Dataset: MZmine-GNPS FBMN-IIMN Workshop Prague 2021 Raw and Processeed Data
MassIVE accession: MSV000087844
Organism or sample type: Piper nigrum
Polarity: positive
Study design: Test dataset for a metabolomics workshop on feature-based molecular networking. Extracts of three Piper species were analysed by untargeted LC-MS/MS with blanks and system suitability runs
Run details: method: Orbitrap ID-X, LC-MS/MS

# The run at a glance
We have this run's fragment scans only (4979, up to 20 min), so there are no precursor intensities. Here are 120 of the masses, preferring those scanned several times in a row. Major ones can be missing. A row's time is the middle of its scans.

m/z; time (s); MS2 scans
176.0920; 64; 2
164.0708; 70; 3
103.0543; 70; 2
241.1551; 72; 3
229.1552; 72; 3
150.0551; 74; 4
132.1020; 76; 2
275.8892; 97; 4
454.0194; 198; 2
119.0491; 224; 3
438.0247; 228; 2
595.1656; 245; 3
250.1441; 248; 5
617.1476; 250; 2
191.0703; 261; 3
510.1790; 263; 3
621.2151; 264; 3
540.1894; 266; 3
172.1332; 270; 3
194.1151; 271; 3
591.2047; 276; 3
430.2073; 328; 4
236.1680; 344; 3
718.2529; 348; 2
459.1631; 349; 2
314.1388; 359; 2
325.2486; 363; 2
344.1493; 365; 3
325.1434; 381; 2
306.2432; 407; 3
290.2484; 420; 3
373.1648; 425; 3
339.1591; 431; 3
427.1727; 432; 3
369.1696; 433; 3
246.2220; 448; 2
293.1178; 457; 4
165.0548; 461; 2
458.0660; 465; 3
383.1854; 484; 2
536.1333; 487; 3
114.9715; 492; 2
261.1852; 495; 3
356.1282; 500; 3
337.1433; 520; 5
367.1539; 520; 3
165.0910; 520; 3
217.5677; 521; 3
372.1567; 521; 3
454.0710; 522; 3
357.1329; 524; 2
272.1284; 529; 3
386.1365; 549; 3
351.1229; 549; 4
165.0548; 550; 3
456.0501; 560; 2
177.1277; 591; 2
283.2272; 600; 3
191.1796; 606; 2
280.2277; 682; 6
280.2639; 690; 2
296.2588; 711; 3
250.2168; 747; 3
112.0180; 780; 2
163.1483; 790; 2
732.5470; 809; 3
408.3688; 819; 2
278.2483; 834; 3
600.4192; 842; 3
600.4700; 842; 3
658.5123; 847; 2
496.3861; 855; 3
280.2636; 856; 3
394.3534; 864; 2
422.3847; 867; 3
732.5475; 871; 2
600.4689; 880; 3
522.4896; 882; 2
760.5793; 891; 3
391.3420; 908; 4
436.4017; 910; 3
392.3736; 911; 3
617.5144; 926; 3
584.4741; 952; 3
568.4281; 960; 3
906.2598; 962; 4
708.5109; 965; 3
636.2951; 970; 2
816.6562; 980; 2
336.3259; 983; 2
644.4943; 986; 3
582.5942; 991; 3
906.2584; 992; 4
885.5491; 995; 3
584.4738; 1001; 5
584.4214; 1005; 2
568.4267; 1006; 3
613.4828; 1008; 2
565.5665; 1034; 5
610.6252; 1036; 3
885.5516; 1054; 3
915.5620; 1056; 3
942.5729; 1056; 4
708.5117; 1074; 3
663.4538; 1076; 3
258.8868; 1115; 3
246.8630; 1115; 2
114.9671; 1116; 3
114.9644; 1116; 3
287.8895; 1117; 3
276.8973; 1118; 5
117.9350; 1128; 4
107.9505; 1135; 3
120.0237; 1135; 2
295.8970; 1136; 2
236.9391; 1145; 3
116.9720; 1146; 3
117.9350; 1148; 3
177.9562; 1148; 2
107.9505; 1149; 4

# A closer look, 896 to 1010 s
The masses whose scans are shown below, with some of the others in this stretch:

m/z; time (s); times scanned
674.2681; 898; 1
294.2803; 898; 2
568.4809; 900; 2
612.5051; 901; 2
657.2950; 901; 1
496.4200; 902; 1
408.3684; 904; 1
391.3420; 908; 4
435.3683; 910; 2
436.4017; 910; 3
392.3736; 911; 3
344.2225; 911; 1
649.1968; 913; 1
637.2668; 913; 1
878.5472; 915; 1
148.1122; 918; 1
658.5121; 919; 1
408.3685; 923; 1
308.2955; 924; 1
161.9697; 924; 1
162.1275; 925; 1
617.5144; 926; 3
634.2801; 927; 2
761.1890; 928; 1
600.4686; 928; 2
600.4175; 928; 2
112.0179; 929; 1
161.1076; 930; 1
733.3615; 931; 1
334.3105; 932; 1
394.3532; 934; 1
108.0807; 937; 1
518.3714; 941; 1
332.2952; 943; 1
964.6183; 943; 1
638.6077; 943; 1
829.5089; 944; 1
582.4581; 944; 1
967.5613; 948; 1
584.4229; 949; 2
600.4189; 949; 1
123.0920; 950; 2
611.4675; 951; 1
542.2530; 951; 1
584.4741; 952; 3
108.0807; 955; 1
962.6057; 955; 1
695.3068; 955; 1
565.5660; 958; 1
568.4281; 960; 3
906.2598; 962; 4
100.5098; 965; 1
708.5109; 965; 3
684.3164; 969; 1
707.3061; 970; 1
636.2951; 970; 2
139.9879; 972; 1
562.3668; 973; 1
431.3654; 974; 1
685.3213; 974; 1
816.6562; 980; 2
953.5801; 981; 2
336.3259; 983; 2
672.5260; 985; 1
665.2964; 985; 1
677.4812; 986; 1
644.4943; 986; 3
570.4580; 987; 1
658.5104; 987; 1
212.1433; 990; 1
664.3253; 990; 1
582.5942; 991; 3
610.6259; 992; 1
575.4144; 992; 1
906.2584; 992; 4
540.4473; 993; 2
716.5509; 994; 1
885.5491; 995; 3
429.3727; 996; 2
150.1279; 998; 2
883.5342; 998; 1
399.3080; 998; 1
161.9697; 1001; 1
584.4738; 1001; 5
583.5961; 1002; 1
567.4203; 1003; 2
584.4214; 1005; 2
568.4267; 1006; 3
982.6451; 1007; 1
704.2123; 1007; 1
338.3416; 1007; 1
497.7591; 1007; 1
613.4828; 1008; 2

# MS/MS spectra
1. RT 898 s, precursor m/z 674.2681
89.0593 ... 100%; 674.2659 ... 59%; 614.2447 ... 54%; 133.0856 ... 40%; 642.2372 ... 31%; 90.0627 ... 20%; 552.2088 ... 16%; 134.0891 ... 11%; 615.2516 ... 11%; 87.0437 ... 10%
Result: Losses from the precursor: C2H4O2 to 614.2447. Small ions: 133.0856 C6H13O3+, 89.0593 C4H9O2+, 87.0437 C4H7O2+. Possible markers: 133.0856 (polyethylene glycol unit), 89.0593 (polyethylene glycol unit).

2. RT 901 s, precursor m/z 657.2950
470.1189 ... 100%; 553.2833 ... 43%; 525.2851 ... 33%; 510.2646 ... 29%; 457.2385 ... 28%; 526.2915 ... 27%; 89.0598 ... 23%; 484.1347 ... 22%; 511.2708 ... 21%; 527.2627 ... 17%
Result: Small ions: 89.0598 C4H9O2+. Possible markers: 89.0598 (polyethylene glycol unit).

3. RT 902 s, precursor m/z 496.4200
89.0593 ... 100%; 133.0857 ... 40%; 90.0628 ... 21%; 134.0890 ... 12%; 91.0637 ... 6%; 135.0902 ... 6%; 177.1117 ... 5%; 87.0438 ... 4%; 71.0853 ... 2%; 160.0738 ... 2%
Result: Ion formula probably C26H58NO7+. Estimated probability 0.69.
Chance of each structure for C26H54O7 [M+NH4]+: 0.27 3,6,9,12,15,18-Hexaoxadotriacontan-1-ol, CCCCCCCCCCCCCCOCCOCCOCCOCCOCCOCCO | 0.06 CCCCCCCCCCCCC(C)OCCOCCOCCOCCOCCOCCO (in silico) | 0.67 not listed

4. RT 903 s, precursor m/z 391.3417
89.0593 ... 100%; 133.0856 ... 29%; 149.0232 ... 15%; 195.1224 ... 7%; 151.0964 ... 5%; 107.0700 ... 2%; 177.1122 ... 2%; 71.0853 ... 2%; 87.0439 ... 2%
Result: Likely 2-[2-[2-(2-tetradecoxyethoxy)ethoxy]ethoxy]ethanol, CCCCCCCCCCCCCCOCCOCCOCCOCCO or a close isomer (C22H46O5, [M+H]+). Estimated probability 0.71.

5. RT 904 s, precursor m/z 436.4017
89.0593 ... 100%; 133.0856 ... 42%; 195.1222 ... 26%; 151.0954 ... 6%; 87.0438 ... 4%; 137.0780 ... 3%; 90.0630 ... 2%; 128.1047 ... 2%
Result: C24H54NO5+; most likely C24H50O5 as [M+NH4]+. No structure assigned. Estimated probability 0.93. Class: Organooxygen compounds.
Chance of each structure for C24H50O5 [M+NH4]+: 0.51 2-[2-[2-(2-hexadecoxyethoxy)ethoxy]ethoxy]ethanol, CCCCCCCCCCCCCCCCOCCOCCOCCOCCO | 0.49 not listed

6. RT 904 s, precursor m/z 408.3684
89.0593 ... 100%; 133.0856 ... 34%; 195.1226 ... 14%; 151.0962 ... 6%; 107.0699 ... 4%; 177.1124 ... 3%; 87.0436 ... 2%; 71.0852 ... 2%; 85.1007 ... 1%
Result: Elutes with scan 4, and together they fit one molecule, C22H46O5, as [M+H]+ there and [M+NH4]+ here. That would make the ion C22H50NO5+.
Chance of each structure for C22H46O5 [M+NH4]+: 0.58 2-[2-[2-(2-tetradecoxyethoxy)ethoxy]ethoxy]ethanol, CCCCCCCCCCCCCCOCCOCCOCCOCCO | 0.42 not listed

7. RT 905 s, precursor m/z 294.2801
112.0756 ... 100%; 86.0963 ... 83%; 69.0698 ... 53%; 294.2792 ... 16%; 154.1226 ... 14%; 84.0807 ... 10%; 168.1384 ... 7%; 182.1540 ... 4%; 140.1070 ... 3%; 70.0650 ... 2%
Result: Tentatively the lipid FA 14:1 amide of piperidine (C19H35NO, [M+H]+). Estimated probability 0.65.

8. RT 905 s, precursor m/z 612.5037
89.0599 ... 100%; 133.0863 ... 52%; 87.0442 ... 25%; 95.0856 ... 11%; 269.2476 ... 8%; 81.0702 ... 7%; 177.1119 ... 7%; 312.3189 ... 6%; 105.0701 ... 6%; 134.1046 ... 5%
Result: C32H70NO9+; most likely C32H66O9 as [M+NH4]+. No structure assigned. Estimated probability 0.78. Class: Organooxygen compounds.
Chance of each structure for C32H66O9 [M+NH4]+: 0.51 CCCCCCCCCCCCCCCCOCCOCCOCCOCCOCCOCCOCCOCCO | 0.03 CCCCCCCCCCCCCCCCC(O)COCCOCCOCCOCCOCCOCCOCCO | 0.46 not listed

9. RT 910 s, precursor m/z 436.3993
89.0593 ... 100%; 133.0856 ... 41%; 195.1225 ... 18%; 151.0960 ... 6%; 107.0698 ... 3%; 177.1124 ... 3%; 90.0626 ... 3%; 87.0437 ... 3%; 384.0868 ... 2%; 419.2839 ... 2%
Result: C24H54NO5+; most likely C24H50O5 as [M+NH4]+. No structure assigned. Estimated probability 0.93. Class: Organooxygen compounds.
Chance of each structure for C24H50O5 [M+NH4]+: 0.51 2-[2-[2-(2-hexadecoxyethoxy)ethoxy]ethoxy]ethanol, CCCCCCCCCCCCCCCCOCCOCCOCCOCCO | 0.49 not listed

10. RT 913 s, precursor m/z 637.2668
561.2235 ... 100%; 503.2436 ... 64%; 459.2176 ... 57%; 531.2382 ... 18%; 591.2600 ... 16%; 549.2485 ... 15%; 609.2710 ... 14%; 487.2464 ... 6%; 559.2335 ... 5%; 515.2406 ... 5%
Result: Losses from the precursor: CO to 609.2710, CH2O2 to 591.2600.

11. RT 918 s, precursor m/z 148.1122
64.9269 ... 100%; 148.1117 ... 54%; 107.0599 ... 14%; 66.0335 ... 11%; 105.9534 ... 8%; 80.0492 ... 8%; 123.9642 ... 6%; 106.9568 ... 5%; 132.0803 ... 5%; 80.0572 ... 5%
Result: Ion formula probably C10H14N+. The call may need more than this one scan. Much of the strong signal is not assigned to this ion.

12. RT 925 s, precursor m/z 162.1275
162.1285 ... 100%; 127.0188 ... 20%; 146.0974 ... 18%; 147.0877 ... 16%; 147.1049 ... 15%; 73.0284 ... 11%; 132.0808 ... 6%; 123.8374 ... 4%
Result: Ion formula probably C11H16N+. The call may need more than this one scan.

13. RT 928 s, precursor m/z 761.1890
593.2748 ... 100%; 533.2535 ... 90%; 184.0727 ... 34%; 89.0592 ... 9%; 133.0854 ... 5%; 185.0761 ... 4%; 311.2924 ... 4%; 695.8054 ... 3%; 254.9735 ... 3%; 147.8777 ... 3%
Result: Small ions: 133.0854 C6H13O3+, 89.0592 C4H9O2+.

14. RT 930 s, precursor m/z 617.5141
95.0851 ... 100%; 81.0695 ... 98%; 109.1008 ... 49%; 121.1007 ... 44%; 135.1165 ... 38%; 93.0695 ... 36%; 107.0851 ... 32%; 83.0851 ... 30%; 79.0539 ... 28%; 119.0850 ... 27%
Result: Ion formula probably C39H69O5+. Estimated probability 0.70.

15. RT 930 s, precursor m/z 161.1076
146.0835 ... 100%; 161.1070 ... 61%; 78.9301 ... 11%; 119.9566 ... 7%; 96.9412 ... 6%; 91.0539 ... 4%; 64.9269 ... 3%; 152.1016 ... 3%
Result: The ion is C10H13N2+. Estimated probability 0.98.

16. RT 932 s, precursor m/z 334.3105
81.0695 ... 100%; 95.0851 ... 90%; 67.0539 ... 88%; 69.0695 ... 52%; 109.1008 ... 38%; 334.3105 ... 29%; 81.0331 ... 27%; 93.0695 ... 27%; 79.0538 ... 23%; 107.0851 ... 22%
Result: The ion is C22H40NO+. Estimated probability 1.00. Class: Fatty Acyls.

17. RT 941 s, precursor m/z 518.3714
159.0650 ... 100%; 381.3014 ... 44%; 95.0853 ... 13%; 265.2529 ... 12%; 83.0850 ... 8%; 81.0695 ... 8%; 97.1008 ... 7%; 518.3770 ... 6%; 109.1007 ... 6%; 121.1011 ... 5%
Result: The ion is C27H52NO8+. Estimated probability 1.00.

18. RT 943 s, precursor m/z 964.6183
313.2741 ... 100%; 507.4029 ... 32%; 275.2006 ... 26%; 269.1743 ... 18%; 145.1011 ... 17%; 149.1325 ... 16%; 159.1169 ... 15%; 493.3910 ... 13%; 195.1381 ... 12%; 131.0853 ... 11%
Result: Small ions: 159.1169 C12H15+, 149.1325 C11H17+, 145.1011 C11H13+, 131.0853 C10H11+.

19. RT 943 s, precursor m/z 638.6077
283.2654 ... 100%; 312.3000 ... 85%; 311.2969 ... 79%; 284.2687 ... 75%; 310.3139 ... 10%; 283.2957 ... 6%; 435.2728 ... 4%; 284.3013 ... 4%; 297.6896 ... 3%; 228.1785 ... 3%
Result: Ion formula probably C40H80NO4+. A better scan would help confirm this.

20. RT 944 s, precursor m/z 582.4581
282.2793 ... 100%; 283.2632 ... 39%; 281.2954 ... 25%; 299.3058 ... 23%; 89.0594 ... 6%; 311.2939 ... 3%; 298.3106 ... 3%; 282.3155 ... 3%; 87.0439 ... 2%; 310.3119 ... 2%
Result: The ion is C30H64NO9+. Estimated probability 0.92.

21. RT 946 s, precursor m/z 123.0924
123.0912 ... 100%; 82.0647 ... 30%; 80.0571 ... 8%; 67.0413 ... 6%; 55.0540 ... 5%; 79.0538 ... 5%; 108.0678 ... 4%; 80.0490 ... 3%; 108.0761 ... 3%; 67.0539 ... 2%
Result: Small ions: 82.0647 C5H8N+, 80.0490 C5H6N+, 79.0538 C6H7+, 67.0539 C5H7+, 55.0540 C4H7+.

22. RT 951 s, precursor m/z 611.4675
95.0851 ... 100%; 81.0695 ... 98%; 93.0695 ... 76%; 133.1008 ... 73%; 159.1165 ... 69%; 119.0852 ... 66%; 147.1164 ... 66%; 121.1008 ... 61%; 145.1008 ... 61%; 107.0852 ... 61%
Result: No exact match. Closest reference: DG 36:6 ([M+H]+ 613.4827), shifted by -2.0157 (-H2). Likely C39H62O5, observed as [M+H]+. The formula is firmer than the structure.

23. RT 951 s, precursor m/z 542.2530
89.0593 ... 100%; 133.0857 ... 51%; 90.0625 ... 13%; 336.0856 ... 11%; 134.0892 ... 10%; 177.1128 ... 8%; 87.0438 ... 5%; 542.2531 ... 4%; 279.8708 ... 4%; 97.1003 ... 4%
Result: Small ions: 133.0857 C6H13O3+, 89.0593 C4H9O2+. Possible markers: 133.0857 (polyethylene glycol unit), 89.0593 (polyethylene glycol unit).

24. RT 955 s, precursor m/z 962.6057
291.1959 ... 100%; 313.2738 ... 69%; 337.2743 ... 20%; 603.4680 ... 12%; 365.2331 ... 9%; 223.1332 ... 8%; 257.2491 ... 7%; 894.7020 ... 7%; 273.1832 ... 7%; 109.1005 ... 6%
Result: Small ions: 109.1005 C8H13+.

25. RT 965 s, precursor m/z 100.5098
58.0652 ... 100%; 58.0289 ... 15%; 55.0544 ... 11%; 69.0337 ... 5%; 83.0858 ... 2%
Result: Unassigned.

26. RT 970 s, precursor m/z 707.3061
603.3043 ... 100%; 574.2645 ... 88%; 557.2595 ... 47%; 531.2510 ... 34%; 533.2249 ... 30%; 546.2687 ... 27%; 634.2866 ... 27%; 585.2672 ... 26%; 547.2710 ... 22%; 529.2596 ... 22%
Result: Unknown.

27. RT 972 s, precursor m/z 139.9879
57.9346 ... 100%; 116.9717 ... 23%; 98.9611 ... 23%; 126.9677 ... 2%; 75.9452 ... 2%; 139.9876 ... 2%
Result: Likely inorganic or metal-containing ion. Estimated probability 0.80.

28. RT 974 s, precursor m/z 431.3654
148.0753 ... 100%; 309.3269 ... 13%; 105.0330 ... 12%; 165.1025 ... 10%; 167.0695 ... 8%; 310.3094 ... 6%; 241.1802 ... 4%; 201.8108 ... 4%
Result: C27H47N2O2+; most likely C27H46N2O2 as [M+H]+. No structure assigned. Estimated probability 0.98.

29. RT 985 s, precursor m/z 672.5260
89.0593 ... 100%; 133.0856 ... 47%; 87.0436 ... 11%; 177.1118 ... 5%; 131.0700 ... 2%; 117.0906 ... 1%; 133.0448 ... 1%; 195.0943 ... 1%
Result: C34H74NO11+; most likely C34H70O11 as [M+NH4]+. No structure assigned. Estimated probability 0.91. Class: Organooxygen compounds.
Chance of each structure for C34H70O11 [M+NH4]+: 0.28 CCCCCCCCCCCCCCOCCOCCOCCOCCOCCOCCOCCOCCOCCOCCO | 0.05 CCCCCCCCCCCCC(C)OCCOCCOCCOCCOCCOCCOCCOCCOCCOCCO (in silico) | 0.67 not listed

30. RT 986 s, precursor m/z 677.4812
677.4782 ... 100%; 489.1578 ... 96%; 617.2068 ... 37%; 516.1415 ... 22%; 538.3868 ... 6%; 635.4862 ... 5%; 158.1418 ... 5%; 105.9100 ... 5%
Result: Comes out with scan 29, and together they fit one molecule, C34H70O11, as [M+NH4]+ there and [M+Na]+ here. That would make the ion C34H70NaO11+.

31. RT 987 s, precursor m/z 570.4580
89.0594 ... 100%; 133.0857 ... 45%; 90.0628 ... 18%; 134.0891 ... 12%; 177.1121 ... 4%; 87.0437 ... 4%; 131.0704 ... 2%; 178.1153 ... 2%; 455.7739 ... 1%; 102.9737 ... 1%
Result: C29H64NO9+; most likely C29H60O9 as [M+NH4]+. No structure assigned. Estimated probability 0.95.
Chance of each structure for C29H60O9 [M+NH4]+: 0.26 CCCCCCCCCCCC(C)OCCOCCOCCOCCOCCOCCOCCOCCO | 0.14 CCCCCCCCCCCCCOCCOCCOCCOCCOCCOCCOCCOCCO | 0.04 CCCCCCCCCCC(CC)OCCOCCOCCOCCOCCOCCOCCOCCO (in silico) | 0.03 CCCCCCC(CCCCCC)OCCOCCOCCOCCOCCOCCOCCOCCO (in silico) | 0.53 not listed

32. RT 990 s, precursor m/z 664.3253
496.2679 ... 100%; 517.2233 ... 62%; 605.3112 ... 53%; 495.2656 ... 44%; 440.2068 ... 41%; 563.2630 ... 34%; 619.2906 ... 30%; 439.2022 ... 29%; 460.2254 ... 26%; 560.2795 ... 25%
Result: Not annotated.

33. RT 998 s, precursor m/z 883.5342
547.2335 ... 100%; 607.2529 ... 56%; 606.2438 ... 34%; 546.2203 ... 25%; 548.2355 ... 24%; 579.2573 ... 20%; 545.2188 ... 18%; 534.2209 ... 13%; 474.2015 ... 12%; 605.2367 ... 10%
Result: Ion formula probably C55H71N4O6+. A better scan would help confirm this. Estimated probability 0.69.

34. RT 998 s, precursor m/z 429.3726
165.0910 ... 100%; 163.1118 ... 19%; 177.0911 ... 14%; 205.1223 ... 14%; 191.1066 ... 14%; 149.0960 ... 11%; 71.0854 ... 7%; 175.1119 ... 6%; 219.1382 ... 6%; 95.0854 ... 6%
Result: The ion is C29H49O2+. Estimated probability 0.98. Class: Prenol lipids.

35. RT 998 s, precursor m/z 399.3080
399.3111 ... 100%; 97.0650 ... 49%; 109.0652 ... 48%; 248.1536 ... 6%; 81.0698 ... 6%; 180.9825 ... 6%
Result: Small ions: 97.0650 C6H9O+, 81.0698 C6H9+.

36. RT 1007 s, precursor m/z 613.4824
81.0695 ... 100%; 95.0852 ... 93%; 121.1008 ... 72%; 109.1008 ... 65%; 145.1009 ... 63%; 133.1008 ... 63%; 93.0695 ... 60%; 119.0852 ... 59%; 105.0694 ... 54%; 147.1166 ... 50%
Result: C39H65O5+; most likely C39H64O5 as [M+H]+. No structure assigned. Estimated probability 0.94. Class: Glycerolipids.

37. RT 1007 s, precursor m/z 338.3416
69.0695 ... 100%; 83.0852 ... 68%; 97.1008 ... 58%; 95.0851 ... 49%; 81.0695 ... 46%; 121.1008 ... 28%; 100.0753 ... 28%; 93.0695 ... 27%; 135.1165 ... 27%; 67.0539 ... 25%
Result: C22H44NO+; most likely C22H43NO as [M+H]+. No structure assigned. Estimated probability 0.93.

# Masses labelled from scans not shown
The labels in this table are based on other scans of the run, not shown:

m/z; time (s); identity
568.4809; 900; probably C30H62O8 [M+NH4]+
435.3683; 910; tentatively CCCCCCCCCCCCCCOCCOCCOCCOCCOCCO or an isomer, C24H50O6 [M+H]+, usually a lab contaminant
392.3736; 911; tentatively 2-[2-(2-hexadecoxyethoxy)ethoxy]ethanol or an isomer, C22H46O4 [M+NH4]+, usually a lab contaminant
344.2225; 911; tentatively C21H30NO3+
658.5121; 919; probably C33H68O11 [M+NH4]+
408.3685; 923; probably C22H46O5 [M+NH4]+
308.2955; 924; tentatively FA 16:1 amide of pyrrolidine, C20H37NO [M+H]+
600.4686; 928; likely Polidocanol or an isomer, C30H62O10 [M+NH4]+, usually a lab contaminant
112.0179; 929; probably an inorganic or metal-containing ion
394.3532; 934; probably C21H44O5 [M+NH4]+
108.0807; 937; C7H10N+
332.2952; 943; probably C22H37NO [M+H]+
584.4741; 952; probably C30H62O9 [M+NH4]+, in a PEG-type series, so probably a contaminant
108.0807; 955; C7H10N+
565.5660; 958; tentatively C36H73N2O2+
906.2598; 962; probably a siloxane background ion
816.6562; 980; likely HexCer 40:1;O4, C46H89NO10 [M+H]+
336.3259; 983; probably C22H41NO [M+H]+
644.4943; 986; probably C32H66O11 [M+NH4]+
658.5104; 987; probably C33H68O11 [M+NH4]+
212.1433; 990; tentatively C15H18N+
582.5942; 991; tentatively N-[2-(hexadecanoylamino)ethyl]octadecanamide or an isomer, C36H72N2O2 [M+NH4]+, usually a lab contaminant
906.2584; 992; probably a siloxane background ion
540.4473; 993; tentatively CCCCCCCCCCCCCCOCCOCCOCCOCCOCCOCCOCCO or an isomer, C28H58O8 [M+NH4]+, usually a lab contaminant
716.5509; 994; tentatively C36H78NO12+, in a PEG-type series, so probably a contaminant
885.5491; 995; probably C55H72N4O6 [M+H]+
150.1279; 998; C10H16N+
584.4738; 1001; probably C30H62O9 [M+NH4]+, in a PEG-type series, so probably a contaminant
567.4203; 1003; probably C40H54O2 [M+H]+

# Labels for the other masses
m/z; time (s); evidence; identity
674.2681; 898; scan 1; no label
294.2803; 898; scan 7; tentatively FA 14:1 amide of piperidine, C19H35NO [M+H]+
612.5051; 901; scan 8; probably C32H66O9 [M+NH4]+
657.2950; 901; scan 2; no label
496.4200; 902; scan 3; tentatively C26H58NO7+
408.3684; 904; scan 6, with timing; probably [M+NH4]+ of the molecule that gives 391.3420 (C22H46O5), usually a lab contaminant
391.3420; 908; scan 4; likely 2-[2-[2-(2-tetradecoxyethoxy)ethoxy]ethoxy]ethanol or an isomer, C22H46O5 [M+H]+, usually a lab contaminant
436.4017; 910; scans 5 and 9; probably C24H50O5 [M+NH4]+
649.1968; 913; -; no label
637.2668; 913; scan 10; no label
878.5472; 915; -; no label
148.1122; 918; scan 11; tentatively C10H14N+ (the spectrum may be mixed)
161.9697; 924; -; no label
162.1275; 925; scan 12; tentatively C11H16N+
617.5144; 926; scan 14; tentatively C39H69O5+
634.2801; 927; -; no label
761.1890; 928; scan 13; no label
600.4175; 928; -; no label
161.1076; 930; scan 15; C10H13N2+
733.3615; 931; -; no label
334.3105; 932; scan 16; C22H40NO+
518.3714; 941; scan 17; C27H52NO8+
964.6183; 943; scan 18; no label
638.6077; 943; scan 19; tentatively C40H80NO4+
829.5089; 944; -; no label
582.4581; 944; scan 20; C30H64NO9+
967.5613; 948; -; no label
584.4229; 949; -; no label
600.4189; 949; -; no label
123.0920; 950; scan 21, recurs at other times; no label (perhaps background, or a peak's tail)
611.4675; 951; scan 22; probably C39H62O5 [M+H]+
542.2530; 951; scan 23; no label
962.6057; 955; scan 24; no label
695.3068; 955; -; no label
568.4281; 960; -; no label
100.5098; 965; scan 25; no label
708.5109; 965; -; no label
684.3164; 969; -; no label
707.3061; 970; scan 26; no label
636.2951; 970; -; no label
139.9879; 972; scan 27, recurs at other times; probably an inorganic or metal-containing ion (perhaps background, or a peak's tail)
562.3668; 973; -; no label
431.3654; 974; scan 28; probably C27H46N2O2 [M+H]+
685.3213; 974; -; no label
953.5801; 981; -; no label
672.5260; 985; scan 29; probably C34H70O11 [M+NH4]+, in a PEG-type series, so probably a contaminant
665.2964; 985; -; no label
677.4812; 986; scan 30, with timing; probably [M+Na]+ of the molecule that gives 672.5260 (C34H70O11), in a PEG-type series, so probably a contaminant
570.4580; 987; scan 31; probably C29H60O9 [M+NH4]+
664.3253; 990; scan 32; no label
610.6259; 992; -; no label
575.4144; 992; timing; probably [M+Na]+ of the molecule that gives 570.4580 (C29H60O9)
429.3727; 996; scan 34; C29H49O2+
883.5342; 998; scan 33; tentatively C55H71N4O6+
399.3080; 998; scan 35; no label
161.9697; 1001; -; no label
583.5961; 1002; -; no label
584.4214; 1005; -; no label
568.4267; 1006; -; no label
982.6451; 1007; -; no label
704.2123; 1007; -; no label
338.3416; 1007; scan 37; probably C22H43NO [M+H]+
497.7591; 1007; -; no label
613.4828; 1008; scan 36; probably C39H64O5 [M+H]+

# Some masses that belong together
- At 908 s, 2 masses probably come from one molecule, likely 2-[2-[2-(2-tetradecoxyethoxy)ethoxy]ethoxy]ethanol or an isomer (C22H46O5), usually a lab contaminant: 391.3420 [M+H]+ and 408.3684 [M+NH4]+.
- At 985 s, 2 masses probably come from one molecule, C34H70O11, in a PEG-type series, so probably a contaminant: 672.5260 [M+NH4]+ and 677.4812 [M+Na]+.
- At 987 s, 2 masses probably come from one molecule, C29H60O9: 570.4580 [M+NH4]+ and 575.4144 [M+Na]+.